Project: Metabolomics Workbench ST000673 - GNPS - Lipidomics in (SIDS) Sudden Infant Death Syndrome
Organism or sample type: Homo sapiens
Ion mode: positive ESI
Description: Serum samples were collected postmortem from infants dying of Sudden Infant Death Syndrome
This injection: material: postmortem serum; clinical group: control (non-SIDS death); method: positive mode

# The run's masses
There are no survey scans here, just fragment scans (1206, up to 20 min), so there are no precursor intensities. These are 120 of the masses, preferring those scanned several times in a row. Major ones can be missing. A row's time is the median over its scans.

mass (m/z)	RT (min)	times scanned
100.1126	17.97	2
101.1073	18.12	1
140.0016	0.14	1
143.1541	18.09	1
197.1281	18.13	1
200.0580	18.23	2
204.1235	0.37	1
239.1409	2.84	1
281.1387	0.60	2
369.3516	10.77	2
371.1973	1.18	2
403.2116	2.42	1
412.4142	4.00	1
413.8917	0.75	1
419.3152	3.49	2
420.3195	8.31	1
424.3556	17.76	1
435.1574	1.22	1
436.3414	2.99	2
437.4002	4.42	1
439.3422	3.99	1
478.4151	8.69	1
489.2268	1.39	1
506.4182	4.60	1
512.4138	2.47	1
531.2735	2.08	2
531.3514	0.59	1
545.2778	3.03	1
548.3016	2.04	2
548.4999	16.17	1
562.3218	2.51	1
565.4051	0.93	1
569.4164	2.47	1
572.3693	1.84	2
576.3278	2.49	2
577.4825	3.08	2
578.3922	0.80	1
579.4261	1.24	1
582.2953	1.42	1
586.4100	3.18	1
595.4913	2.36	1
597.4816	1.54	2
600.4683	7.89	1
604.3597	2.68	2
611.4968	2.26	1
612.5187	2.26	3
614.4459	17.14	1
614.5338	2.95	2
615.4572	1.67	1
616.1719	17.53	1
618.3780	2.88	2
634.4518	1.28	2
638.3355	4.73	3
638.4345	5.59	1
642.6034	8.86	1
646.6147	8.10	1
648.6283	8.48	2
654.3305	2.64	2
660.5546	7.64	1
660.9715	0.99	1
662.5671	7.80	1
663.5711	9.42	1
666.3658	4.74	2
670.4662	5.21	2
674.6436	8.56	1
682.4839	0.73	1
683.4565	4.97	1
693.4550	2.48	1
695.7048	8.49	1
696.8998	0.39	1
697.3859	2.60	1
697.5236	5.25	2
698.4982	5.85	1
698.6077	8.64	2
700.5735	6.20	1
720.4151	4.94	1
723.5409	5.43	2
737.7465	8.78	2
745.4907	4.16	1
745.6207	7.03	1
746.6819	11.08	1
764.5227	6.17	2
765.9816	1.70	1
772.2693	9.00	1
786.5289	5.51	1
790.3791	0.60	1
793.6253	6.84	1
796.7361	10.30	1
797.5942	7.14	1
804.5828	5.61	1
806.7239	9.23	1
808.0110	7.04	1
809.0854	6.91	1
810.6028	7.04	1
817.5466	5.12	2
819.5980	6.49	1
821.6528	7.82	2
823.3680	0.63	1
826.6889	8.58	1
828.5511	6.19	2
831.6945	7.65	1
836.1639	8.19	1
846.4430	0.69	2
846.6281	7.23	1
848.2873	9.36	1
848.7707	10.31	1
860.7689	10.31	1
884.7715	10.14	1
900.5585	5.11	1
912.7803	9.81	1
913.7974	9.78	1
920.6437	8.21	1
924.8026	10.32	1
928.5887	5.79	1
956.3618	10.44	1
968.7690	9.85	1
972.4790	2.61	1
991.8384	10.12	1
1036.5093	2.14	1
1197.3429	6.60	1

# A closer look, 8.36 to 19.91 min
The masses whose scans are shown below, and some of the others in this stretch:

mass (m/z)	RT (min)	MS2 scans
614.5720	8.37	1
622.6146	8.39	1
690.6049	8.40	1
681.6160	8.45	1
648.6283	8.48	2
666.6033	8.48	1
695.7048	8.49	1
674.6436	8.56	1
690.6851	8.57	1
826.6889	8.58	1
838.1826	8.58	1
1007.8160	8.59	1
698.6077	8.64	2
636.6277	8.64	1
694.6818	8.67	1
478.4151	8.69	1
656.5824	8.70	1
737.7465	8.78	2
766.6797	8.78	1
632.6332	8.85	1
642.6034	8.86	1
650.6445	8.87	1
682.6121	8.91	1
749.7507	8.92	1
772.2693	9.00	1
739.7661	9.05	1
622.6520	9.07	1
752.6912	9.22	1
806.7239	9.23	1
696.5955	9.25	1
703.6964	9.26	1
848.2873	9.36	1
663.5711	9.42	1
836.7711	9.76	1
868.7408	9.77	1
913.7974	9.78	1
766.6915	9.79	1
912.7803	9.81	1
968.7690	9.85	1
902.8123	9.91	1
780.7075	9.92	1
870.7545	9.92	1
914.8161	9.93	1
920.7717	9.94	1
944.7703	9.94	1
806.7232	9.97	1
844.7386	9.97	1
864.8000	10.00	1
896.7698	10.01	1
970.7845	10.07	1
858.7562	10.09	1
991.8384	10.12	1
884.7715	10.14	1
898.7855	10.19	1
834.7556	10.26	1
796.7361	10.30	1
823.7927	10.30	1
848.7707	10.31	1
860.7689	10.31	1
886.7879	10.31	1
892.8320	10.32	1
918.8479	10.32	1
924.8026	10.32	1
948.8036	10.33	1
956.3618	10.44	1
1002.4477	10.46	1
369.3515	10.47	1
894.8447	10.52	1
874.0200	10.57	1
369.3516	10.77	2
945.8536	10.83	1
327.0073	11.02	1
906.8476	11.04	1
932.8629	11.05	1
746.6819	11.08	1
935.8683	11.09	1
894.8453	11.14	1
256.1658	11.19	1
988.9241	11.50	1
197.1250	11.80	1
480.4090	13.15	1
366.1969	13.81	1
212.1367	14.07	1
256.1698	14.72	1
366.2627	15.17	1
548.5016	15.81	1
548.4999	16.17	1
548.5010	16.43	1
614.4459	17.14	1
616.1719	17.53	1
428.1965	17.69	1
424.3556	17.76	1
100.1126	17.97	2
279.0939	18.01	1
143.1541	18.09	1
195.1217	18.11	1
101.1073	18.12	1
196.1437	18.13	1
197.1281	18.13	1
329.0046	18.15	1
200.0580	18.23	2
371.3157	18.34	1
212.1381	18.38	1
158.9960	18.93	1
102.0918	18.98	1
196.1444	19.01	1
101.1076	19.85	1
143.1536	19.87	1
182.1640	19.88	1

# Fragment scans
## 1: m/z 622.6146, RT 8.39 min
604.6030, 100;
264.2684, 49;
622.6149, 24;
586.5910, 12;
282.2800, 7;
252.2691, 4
Level 3: Cer 18:1;O2/22:0 | C40H79NO3 | [M+H]+.
Annotated peaks: 252.2691 C17H34N+ | 264.2684 C18H34N+ | 282.2800 C18H36NO+ | 586.5910 C40H76NO+ | 604.6030 C40H78NO2+ | 622.6149 precursor

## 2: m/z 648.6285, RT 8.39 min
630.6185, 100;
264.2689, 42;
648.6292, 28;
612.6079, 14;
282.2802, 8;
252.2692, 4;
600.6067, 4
Lipid: Cer 18:1;O2/24:1 (C42H81NO3, [M+H]+).
Annotated peaks: 252.2692 C17H34N+ | 264.2689 C18H34N+ | 282.2802 C18H36NO+ | 612.6079 C42H78NO+ | 630.6185 C42H80NO2+ | 648.6292 precursor

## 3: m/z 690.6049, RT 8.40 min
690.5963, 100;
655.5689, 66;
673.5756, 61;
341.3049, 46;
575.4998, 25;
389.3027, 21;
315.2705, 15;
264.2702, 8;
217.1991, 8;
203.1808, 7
DG 18:0_22:4, C43H76O5, [M+NH4]+; diacylglycerol by its class-specific fragments. Chain lengths come from the fragments; sn-positions and double-bond positions are open.
Annotated peaks: 203.1808 C15H23+ | 264.2702 C18H34N+ | 315.2705 C22H35O+ | 341.3049 C21H41O3+ | 655.5689 C43H75O4+ | 673.5756 C43H77O5+ | 690.5963 precursor

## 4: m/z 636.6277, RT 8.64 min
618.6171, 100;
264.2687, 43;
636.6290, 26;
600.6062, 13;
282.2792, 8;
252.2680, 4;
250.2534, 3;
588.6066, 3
The fragments point to ceramide: Cer 18:1;O2/23:0, C41H81NO3, [M+H]+.
Annotated peaks: 252.2680 C17H34N+ | 264.2687 C18H34N+ | 282.2792 C18H36NO+ | 600.6062 C41H78NO+ | 618.6171 C41H80NO2+ | 636.6290 precursor

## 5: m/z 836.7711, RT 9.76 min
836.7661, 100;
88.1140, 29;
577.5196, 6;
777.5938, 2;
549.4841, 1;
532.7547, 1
Formula only (level 4): ion C52H102NO6+; adduct uncertain.
Annotated peaks: 577.5196 C37H69O4+ | 836.7661 precursor

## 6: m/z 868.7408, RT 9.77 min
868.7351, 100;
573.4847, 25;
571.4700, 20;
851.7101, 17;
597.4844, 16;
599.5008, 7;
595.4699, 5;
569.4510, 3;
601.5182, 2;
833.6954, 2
Lipid: TG 52:6 (C55H94O6, [M+NH4]+).
Annotated peaks: 571.4700 C37H63O4+ | 573.4847 C37H65O4+ | 595.4699 C39H63O4+ | 597.4844 C39H65O4+ | 599.5008 C39H67O4+ | 601.5182 C39H69O4+ | 851.7101 C55H95O6+ | 868.7351 precursor

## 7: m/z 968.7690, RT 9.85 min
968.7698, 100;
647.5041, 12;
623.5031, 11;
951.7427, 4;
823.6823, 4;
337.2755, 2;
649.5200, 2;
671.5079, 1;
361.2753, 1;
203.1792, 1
[M+NH4]+ of TG 60:12, C63H98O6 (rule-based lipid annotation).
Annotated peaks: 203.1792 C15H23+ | 337.2755 C21H37O3+ | 361.2753 C23H37O3+ | 623.5031 C41H67O4+ | 647.5041 C43H67O4+ | 649.5200 C43H69O4+ | 671.5079 C45H67O4+ | 823.6823 C53H91O6+ | 951.7427 C63H99O6+ | 968.7698 precursor

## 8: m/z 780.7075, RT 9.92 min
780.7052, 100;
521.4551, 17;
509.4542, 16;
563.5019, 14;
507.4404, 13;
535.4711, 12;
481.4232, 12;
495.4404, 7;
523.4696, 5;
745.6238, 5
Lipid: TG 45:1 (C48H90O6, [M+NH4]+). Sum composition; the individual chains are not resolved.
Annotated peaks: 481.4232 C30H57O4+ | 495.4404 C31H59O4+ | 507.4404 C32H59O4+ | 509.4542 C32H61O4+ | 521.4551 C33H61O4+ | 523.4696 C33H63O4+ | 535.4711 C34H63O4+ | 563.5019 C36H67O4+ | 780.7052 precursor

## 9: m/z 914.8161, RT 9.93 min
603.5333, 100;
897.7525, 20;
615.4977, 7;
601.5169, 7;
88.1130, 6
C58H108NO6+; most likely C58H104O6 as [M+NH4]+. No structure assigned. Class: Glycerolipids.
Annotated peaks: 601.5169 C39H69O4+ | 603.5333 C39H71O4+ | 615.4977 C39H67O5+

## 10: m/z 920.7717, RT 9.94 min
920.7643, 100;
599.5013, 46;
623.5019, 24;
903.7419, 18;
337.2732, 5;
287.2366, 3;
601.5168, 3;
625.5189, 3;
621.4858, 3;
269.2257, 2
Level 3: TG 56:8 | C59H98O6 | [M+NH4]+. Only the total of carbons and double bonds is known.
Annotated peaks: 269.2257 C20H29+ | 287.2366 C20H31O+ | 337.2732 C21H37O3+ | 599.5013 C39H67O4+ | 601.5168 C39H69O4+ | 621.4858 C41H65O4+ | 623.5019 C41H67O4+ | 625.5189 C41H69O4+ | 903.7419 C59H99O6+ | 920.7643 precursor

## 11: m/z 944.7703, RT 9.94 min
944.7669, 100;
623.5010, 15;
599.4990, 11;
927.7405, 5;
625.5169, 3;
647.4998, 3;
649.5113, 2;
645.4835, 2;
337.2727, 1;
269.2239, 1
[M+NH4]+ of TG 58:10, C61H98O6 (rule-based lipid annotation).
Annotated peaks: 337.2727 C21H37O3+ | 623.5010 C41H67O4+ | 625.5169 C41H69O4+ | 647.4998 C43H67O4+ | 649.5113 C42H67NO4+• | 927.7405 C61H99O6+ | 944.7669 precursor

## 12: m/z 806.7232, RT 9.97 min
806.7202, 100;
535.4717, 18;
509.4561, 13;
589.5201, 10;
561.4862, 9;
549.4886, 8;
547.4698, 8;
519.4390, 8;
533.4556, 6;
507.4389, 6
Lipid: TG 47:2 (C50H92O6, [M+NH4]+). Sum composition; the individual chains are not resolved.
Annotated peaks: 507.4389 C32H59O4+ | 509.4561 C32H61O4+ | 519.4390 C33H59O4+ | 533.4556 C34H61O4+ | 535.4717 C34H63O4+ | 547.4698 C35H63O4+ | 549.4886 C35H65O4+ | 561.4862 C36H65O4+ | 589.5201 C38H69O4+ | 806.7202 precursor

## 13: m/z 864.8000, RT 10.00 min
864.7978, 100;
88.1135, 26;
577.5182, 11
Ion formula probably C54H106NO6+.

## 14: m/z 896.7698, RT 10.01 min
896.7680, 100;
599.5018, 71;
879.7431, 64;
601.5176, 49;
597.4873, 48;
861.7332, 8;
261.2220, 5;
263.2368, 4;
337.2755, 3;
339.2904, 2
[M+NH4]+ of TG 54:6, C57H98O6 (rule-based lipid annotation).
Annotated peaks: 261.2220 C18H29O+ | 263.2368 C18H31O+ | 337.2755 C21H37O3+ | 597.4873 C39H65O4+ | 599.5018 C39H67O4+ | 601.5176 C39H69O4+ | 861.7332 C57H97O5+ | 879.7431 C57H99O6+ | 896.7680 precursor

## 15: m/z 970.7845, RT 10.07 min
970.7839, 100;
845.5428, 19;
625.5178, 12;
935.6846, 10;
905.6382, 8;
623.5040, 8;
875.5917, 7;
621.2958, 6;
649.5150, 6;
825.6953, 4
triacylglycerol; TG 60:11; C63H100O6; [M+NH4]+.
Annotated peaks: 623.5040 C41H67O4+ | 625.5178 C41H69O4+ | 970.7839 precursor

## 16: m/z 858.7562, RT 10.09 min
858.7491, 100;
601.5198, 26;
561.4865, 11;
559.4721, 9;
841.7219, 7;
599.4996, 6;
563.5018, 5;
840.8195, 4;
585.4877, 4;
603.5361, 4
[M+NH4]+ of TG 51:4, C54H96O6 (rule-based lipid annotation).
Annotated peaks: 559.4721 C36H63O4+ | 561.4865 C36H65O4+ | 563.5018 C36H67O4+ | 585.4877 C38H65O4+ | 601.5198 C39H69O4+ | 603.5361 C39H71O4+ | 858.7491 precursor

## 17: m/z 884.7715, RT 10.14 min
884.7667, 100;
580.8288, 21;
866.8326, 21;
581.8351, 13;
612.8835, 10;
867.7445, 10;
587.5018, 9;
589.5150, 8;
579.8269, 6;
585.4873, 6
Lipid: TG 53:5 (C56H98O6, [M+NH4]+).
Annotated peaks: 585.4873 C38H65O4+ | 587.5018 C38H67O4+ | 867.7445 C56H99O6+ | 884.7667 precursor

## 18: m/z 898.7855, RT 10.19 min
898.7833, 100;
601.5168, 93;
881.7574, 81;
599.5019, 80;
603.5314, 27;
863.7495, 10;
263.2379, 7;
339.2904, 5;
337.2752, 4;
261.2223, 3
triacylglycerol; TG 54:5; C57H100O6; [M+NH4]+.
Annotated peaks: 263.2379 C18H31O+ | 337.2752 C21H37O3+ | 339.2904 C21H39O3+ | 599.5019 C39H67O4+ | 601.5168 C39H69O4+ | 603.5314 C39H71O4+ | 863.7495 C57H99O5+ | 881.7574 C57H101O6+ | 898.7833 precursor

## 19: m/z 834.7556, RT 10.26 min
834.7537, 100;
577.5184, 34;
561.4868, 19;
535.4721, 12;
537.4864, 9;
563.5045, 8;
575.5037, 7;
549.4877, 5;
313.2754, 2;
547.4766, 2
Level 3: TG 49:2 | C52H96O6 | [M+NH4]+.
Annotated peaks: 313.2754 C19H37O3+ | 535.4721 C34H63O4+ | 537.4864 C34H65O4+ | 549.4877 C35H65O4+ | 561.4868 C36H65O4+ | 563.5045 C36H67O4+ | 575.5037 C37H67O4+ | 577.5184 C37H69O4+ | 834.7537 precursor

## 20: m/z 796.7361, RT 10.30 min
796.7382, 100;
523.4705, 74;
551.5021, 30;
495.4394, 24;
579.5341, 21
Level 3: TG 46:0 | C49H94O6 | [M+NH4]+.
Annotated peaks: 495.4394 C31H59O4+ | 523.4705 C33H63O4+ | 551.5021 C35H67O4+ | 579.5341 C37H71O4+ | 796.7382 precursor

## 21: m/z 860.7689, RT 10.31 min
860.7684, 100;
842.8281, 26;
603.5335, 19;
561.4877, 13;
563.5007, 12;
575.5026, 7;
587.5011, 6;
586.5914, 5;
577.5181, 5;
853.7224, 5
triacylglycerol; TG 51:3; C54H98O6; [M+NH4]+.
Annotated peaks: 561.4877 C36H65O4+ | 563.5007 C36H67O4+ | 575.5026 C37H67O4+ | 577.5181 C37H69O4+ | 586.5914 C40H76NO+ | 587.5011 C38H67O4+ | 603.5335 C39H71O4+ | 860.7684 precursor

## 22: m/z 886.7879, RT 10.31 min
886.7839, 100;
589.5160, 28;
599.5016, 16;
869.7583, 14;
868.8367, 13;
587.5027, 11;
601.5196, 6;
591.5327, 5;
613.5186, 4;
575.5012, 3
Lipid: TG 53:4 (C56H100O6, [M+NH4]+). Only the total of carbons and double bonds is known.
Annotated peaks: 575.5012 C37H67O4+ | 587.5027 C38H67O4+ | 589.5160 C38H69O4+ | 591.5327 C38H71O4+ | 599.5016 C39H67O4+ | 601.5196 C39H69O4+ | 613.5186 C40H69O4+ | 869.7583 C56H101O6+ | 886.7839 precursor

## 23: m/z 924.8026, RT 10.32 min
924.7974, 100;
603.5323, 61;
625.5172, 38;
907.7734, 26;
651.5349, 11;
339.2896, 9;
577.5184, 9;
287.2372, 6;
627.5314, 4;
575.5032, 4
Level 3: TG 56:6 | C59H102O6 | [M+NH4]+.
Annotated peaks: 287.2372 C20H31O+ | 339.2896 C21H39O3+ | 575.5032 C37H67O4+ | 577.5184 C37H69O4+ | 603.5323 C39H71O4+ | 625.5172 C41H69O4+ | 627.5314 C41H71O4+ | 651.5349 C43H71O4+ | 907.7734 C59H103O6+ | 924.7974 precursor

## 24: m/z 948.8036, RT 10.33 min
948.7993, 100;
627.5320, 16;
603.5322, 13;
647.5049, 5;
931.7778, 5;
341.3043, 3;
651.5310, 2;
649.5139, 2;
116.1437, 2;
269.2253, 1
Ion formula C61H106NO6+; adduct and structure open. Class: Glycerolipids.
Annotated peaks: 269.2253 C20H29+ | 341.3043 C21H41O3+ | 603.5322 C39H71O4+ | 627.5320 C41H71O4+ | 647.5049 C43H67O4+ | 931.7778 C61H103O6+ | 948.7993 precursor

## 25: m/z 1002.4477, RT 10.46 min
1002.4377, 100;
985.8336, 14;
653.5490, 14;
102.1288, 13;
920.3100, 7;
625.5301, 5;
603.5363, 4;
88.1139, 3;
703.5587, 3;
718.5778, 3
Fragments with one fitting formula: 102.1288 C6H16N+. Formula: undetermined. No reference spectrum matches.

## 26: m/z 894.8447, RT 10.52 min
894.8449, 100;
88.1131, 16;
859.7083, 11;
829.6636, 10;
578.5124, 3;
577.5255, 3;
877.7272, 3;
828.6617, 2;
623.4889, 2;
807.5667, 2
Ion formula probably C56H112NO6+.

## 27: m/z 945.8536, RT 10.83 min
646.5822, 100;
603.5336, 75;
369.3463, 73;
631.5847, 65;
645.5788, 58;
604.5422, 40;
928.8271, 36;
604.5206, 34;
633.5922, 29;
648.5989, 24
Ion formula probably C59H113N2O6+. Another ion of the same compound would help confirm this.
Annotated peaks: 369.3463 C22H45N2O2+ | 604.5206 C37H68N2O4+• | 631.5847 C38H79O6+ | 633.5922 C40H77N2O3+

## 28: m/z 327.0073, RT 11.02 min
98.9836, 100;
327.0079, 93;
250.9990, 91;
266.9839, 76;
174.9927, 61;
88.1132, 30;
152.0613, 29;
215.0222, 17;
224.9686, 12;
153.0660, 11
Ion formula probably C9H19Cl3O4P+. This spectrum alone may not be enough to confirm it.

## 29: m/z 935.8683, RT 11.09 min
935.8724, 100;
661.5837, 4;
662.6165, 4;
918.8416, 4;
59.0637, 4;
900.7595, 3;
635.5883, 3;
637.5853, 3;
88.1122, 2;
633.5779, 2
Mass differences fit NH3 to 918.8416. Fragments with one fitting formula: 88.1122 C5H14N+. Formula: undetermined. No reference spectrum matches.

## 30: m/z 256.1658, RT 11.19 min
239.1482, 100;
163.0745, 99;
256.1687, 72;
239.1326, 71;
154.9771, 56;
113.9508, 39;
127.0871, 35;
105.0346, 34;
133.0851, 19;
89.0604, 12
Fragments with one fitting formula: 127.0871 C6H11N2O+, 89.0604 C4H9O2+. Formula: undetermined. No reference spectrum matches.

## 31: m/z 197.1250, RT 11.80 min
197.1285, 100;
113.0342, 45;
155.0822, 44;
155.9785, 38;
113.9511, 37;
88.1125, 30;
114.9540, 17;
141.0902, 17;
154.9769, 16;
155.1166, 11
Fragments with one fitting formula: 88.1125 C5H14N+. Formula: undetermined. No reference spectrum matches.

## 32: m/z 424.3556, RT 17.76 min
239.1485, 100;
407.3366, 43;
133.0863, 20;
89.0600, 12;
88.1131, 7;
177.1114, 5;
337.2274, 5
Fragments with one fitting formula: 89.0600 C4H9O2+, 88.1131 C5H14N+. Formula: undetermined. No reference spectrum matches.

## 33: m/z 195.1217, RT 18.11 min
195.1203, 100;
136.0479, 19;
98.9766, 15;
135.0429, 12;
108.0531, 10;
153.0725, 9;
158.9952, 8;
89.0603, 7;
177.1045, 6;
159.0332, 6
Mass differences fit C3H9N to 136.0479. Fragments with one fitting formula: 89.0603 C4H9O2+. Formula: undetermined. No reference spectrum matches.

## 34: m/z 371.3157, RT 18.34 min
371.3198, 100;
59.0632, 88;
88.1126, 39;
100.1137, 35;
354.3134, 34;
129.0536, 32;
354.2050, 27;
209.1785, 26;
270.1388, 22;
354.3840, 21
Fragments with one fitting formula: 88.1126 C5H14N+. Formula: undetermined. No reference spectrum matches.

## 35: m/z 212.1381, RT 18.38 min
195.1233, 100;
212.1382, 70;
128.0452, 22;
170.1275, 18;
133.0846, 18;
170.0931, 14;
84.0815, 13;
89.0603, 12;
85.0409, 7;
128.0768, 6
Mass differences fit C2H2O to 170.1275. Fragments with one fitting formula: 89.0603 C4H9O2+, 84.0815 C5H10N+. Formula: undetermined. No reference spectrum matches.

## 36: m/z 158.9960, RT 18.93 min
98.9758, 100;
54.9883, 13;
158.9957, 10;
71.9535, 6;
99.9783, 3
Reads as inorganic or metal-containing ion.

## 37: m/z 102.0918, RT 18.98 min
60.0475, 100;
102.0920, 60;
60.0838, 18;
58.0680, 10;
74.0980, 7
Ion formula probably C5H12NO+.

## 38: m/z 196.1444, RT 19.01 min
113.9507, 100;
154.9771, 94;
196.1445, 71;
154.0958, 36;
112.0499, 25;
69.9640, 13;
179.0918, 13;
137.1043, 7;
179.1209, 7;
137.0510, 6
Ion formula probably C10H18N3O+. Another ion of the same compound would help confirm this. Much of the strong signal is not assigned to this ion.

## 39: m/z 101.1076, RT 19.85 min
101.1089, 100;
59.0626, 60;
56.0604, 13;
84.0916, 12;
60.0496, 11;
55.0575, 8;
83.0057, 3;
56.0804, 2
Ion formula probably C5H13N2+. Possibly formed in the source.

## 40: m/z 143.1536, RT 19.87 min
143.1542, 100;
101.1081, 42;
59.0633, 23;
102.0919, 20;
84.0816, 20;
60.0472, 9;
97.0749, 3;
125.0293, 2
C8H19N2+; most likely C8H18N2 as [M+H]+. No structure assigned.
Candidates for C8H18N2 [M+H]+, with the chance of each: N,N'-di(propan-2-yl)ethene-1,2-diamine, CC(C)NC=CNC(C)C (0.06) | N,N'-di(propan-2-yl)ethanimidamide, CC(=NC(C)C)NC(C)C (0.06) | other (0.88)
Annotated peaks: 84.0816 C5H10N+ | 101.1081 C5H13N2+ | 143.1542 precursor

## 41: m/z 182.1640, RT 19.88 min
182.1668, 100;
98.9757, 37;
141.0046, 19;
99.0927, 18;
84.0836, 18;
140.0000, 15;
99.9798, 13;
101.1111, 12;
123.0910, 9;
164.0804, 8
Ion formula probably C10H20N3+. This spectrum alone may not be enough to confirm it.

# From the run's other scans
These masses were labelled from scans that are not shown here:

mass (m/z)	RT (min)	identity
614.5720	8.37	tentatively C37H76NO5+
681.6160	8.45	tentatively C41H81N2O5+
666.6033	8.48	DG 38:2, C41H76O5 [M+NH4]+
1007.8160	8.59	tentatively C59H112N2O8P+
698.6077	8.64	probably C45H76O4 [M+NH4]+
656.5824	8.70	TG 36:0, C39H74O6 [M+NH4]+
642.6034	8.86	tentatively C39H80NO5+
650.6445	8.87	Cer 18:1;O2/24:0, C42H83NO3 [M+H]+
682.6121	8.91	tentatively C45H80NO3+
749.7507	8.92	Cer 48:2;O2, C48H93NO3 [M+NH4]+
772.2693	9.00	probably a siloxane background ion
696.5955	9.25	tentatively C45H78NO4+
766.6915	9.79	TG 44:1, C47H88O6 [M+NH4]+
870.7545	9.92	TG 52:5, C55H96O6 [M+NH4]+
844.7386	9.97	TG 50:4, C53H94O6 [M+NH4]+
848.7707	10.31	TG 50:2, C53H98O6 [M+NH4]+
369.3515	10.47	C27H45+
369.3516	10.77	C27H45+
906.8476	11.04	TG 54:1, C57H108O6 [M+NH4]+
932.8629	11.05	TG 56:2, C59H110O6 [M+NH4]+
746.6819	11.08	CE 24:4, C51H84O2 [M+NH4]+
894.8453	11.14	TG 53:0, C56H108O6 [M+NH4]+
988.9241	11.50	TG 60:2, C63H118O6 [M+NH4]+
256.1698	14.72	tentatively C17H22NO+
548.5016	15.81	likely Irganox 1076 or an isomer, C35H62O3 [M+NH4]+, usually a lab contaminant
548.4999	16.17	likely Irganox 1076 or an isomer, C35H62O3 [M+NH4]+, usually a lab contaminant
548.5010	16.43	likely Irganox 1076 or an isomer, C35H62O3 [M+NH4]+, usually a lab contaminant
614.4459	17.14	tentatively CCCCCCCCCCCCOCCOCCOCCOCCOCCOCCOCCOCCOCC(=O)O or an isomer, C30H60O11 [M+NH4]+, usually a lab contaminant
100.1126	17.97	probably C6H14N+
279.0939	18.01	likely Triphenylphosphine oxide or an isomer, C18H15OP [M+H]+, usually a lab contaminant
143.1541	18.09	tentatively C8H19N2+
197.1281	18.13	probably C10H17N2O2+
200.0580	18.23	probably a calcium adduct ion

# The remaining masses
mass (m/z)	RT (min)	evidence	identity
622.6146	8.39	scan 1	Cer 18:1;O2/22:0, C40H79NO3 [M+H]+
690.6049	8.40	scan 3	DG 18:0_22:4, C43H76O5 [M+NH4]+
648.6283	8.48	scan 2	Cer 18:1;O2/24:1, C42H81NO3 [M+H]+
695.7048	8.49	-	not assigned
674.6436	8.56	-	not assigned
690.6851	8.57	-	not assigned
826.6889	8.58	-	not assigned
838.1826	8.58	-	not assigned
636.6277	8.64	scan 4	Cer 18:1;O2/23:0, C41H81NO3 [M+H]+
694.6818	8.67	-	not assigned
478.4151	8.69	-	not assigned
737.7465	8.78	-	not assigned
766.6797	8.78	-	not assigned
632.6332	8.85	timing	probably [M+H-H2O]+ of the molecule that gives 650.6445 (Cer 18:1;O2/24:0)
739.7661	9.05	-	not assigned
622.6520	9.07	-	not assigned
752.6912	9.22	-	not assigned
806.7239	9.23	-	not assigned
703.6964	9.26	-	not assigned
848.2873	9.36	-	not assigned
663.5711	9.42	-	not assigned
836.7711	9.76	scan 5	C52H102NO6+
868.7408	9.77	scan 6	TG 52:6, C55H94O6 [M+NH4]+
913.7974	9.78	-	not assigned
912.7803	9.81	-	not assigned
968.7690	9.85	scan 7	TG 60:12, C63H98O6 [M+NH4]+
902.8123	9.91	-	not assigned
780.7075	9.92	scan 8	TG 45:1, C48H90O6 [M+NH4]+
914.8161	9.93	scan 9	probably C58H104O6 [M+NH4]+
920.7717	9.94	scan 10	TG 56:8, C59H98O6 [M+NH4]+
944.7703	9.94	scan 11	TG 58:10, C61H98O6 [M+NH4]+
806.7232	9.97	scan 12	TG 47:2, C50H92O6 [M+NH4]+
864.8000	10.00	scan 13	tentatively C54H106NO6+
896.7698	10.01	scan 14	TG 54:6, C57H98O6 [M+NH4]+
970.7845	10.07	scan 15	TG 60:11, C63H100O6 [M+NH4]+
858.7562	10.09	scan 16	TG 51:4, C54H96O6 [M+NH4]+
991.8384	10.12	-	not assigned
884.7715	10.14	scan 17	TG 53:5, C56H98O6 [M+NH4]+
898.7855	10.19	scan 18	TG 54:5, C57H100O6 [M+NH4]+
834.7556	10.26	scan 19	TG 49:2, C52H96O6 [M+NH4]+
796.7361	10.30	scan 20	TG 46:0, C49H94O6 [M+NH4]+
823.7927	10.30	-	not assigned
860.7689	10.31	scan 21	TG 51:3, C54H98O6 [M+NH4]+
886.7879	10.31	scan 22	TG 53:4, C56H100O6 [M+NH4]+
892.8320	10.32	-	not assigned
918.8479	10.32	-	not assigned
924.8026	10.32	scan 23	TG 56:6, C59H102O6 [M+NH4]+
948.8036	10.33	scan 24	C61H106NO6+
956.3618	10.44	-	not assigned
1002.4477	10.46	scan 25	not assigned
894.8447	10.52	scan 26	tentatively C56H112NO6+
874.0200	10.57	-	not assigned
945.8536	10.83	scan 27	tentatively C59H113N2O6+
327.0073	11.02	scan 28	tentatively C9H19Cl3O4P+
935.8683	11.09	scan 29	not assigned
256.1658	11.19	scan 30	not assigned
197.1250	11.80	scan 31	not assigned
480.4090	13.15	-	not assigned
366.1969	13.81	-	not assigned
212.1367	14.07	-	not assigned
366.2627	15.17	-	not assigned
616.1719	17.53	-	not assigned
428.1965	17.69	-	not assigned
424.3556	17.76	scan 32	not assigned
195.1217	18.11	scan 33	not assigned
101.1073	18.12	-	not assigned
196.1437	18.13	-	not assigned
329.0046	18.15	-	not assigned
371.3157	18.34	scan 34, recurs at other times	not assigned (perhaps background, or a peak's tail)
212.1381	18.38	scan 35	not assigned
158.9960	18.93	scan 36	probably an inorganic or metal-containing ion
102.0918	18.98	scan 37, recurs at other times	tentatively C5H12NO+ (perhaps background, or a peak's tail)
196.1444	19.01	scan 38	tentatively C10H18N3O+ (the spectrum may be mixed)
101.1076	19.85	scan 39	tentatively C5H13N2+
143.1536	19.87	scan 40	probably C8H18N2 [M+H]+
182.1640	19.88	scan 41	tentatively C10H20N3+

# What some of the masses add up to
- At 8.87 min, 2 masses probably come from one molecule, Cer 18:1;O2/24:0 (C42H83NO3): 650.6445 [M+H]+ and 632.6332 [M+H-H2O]+.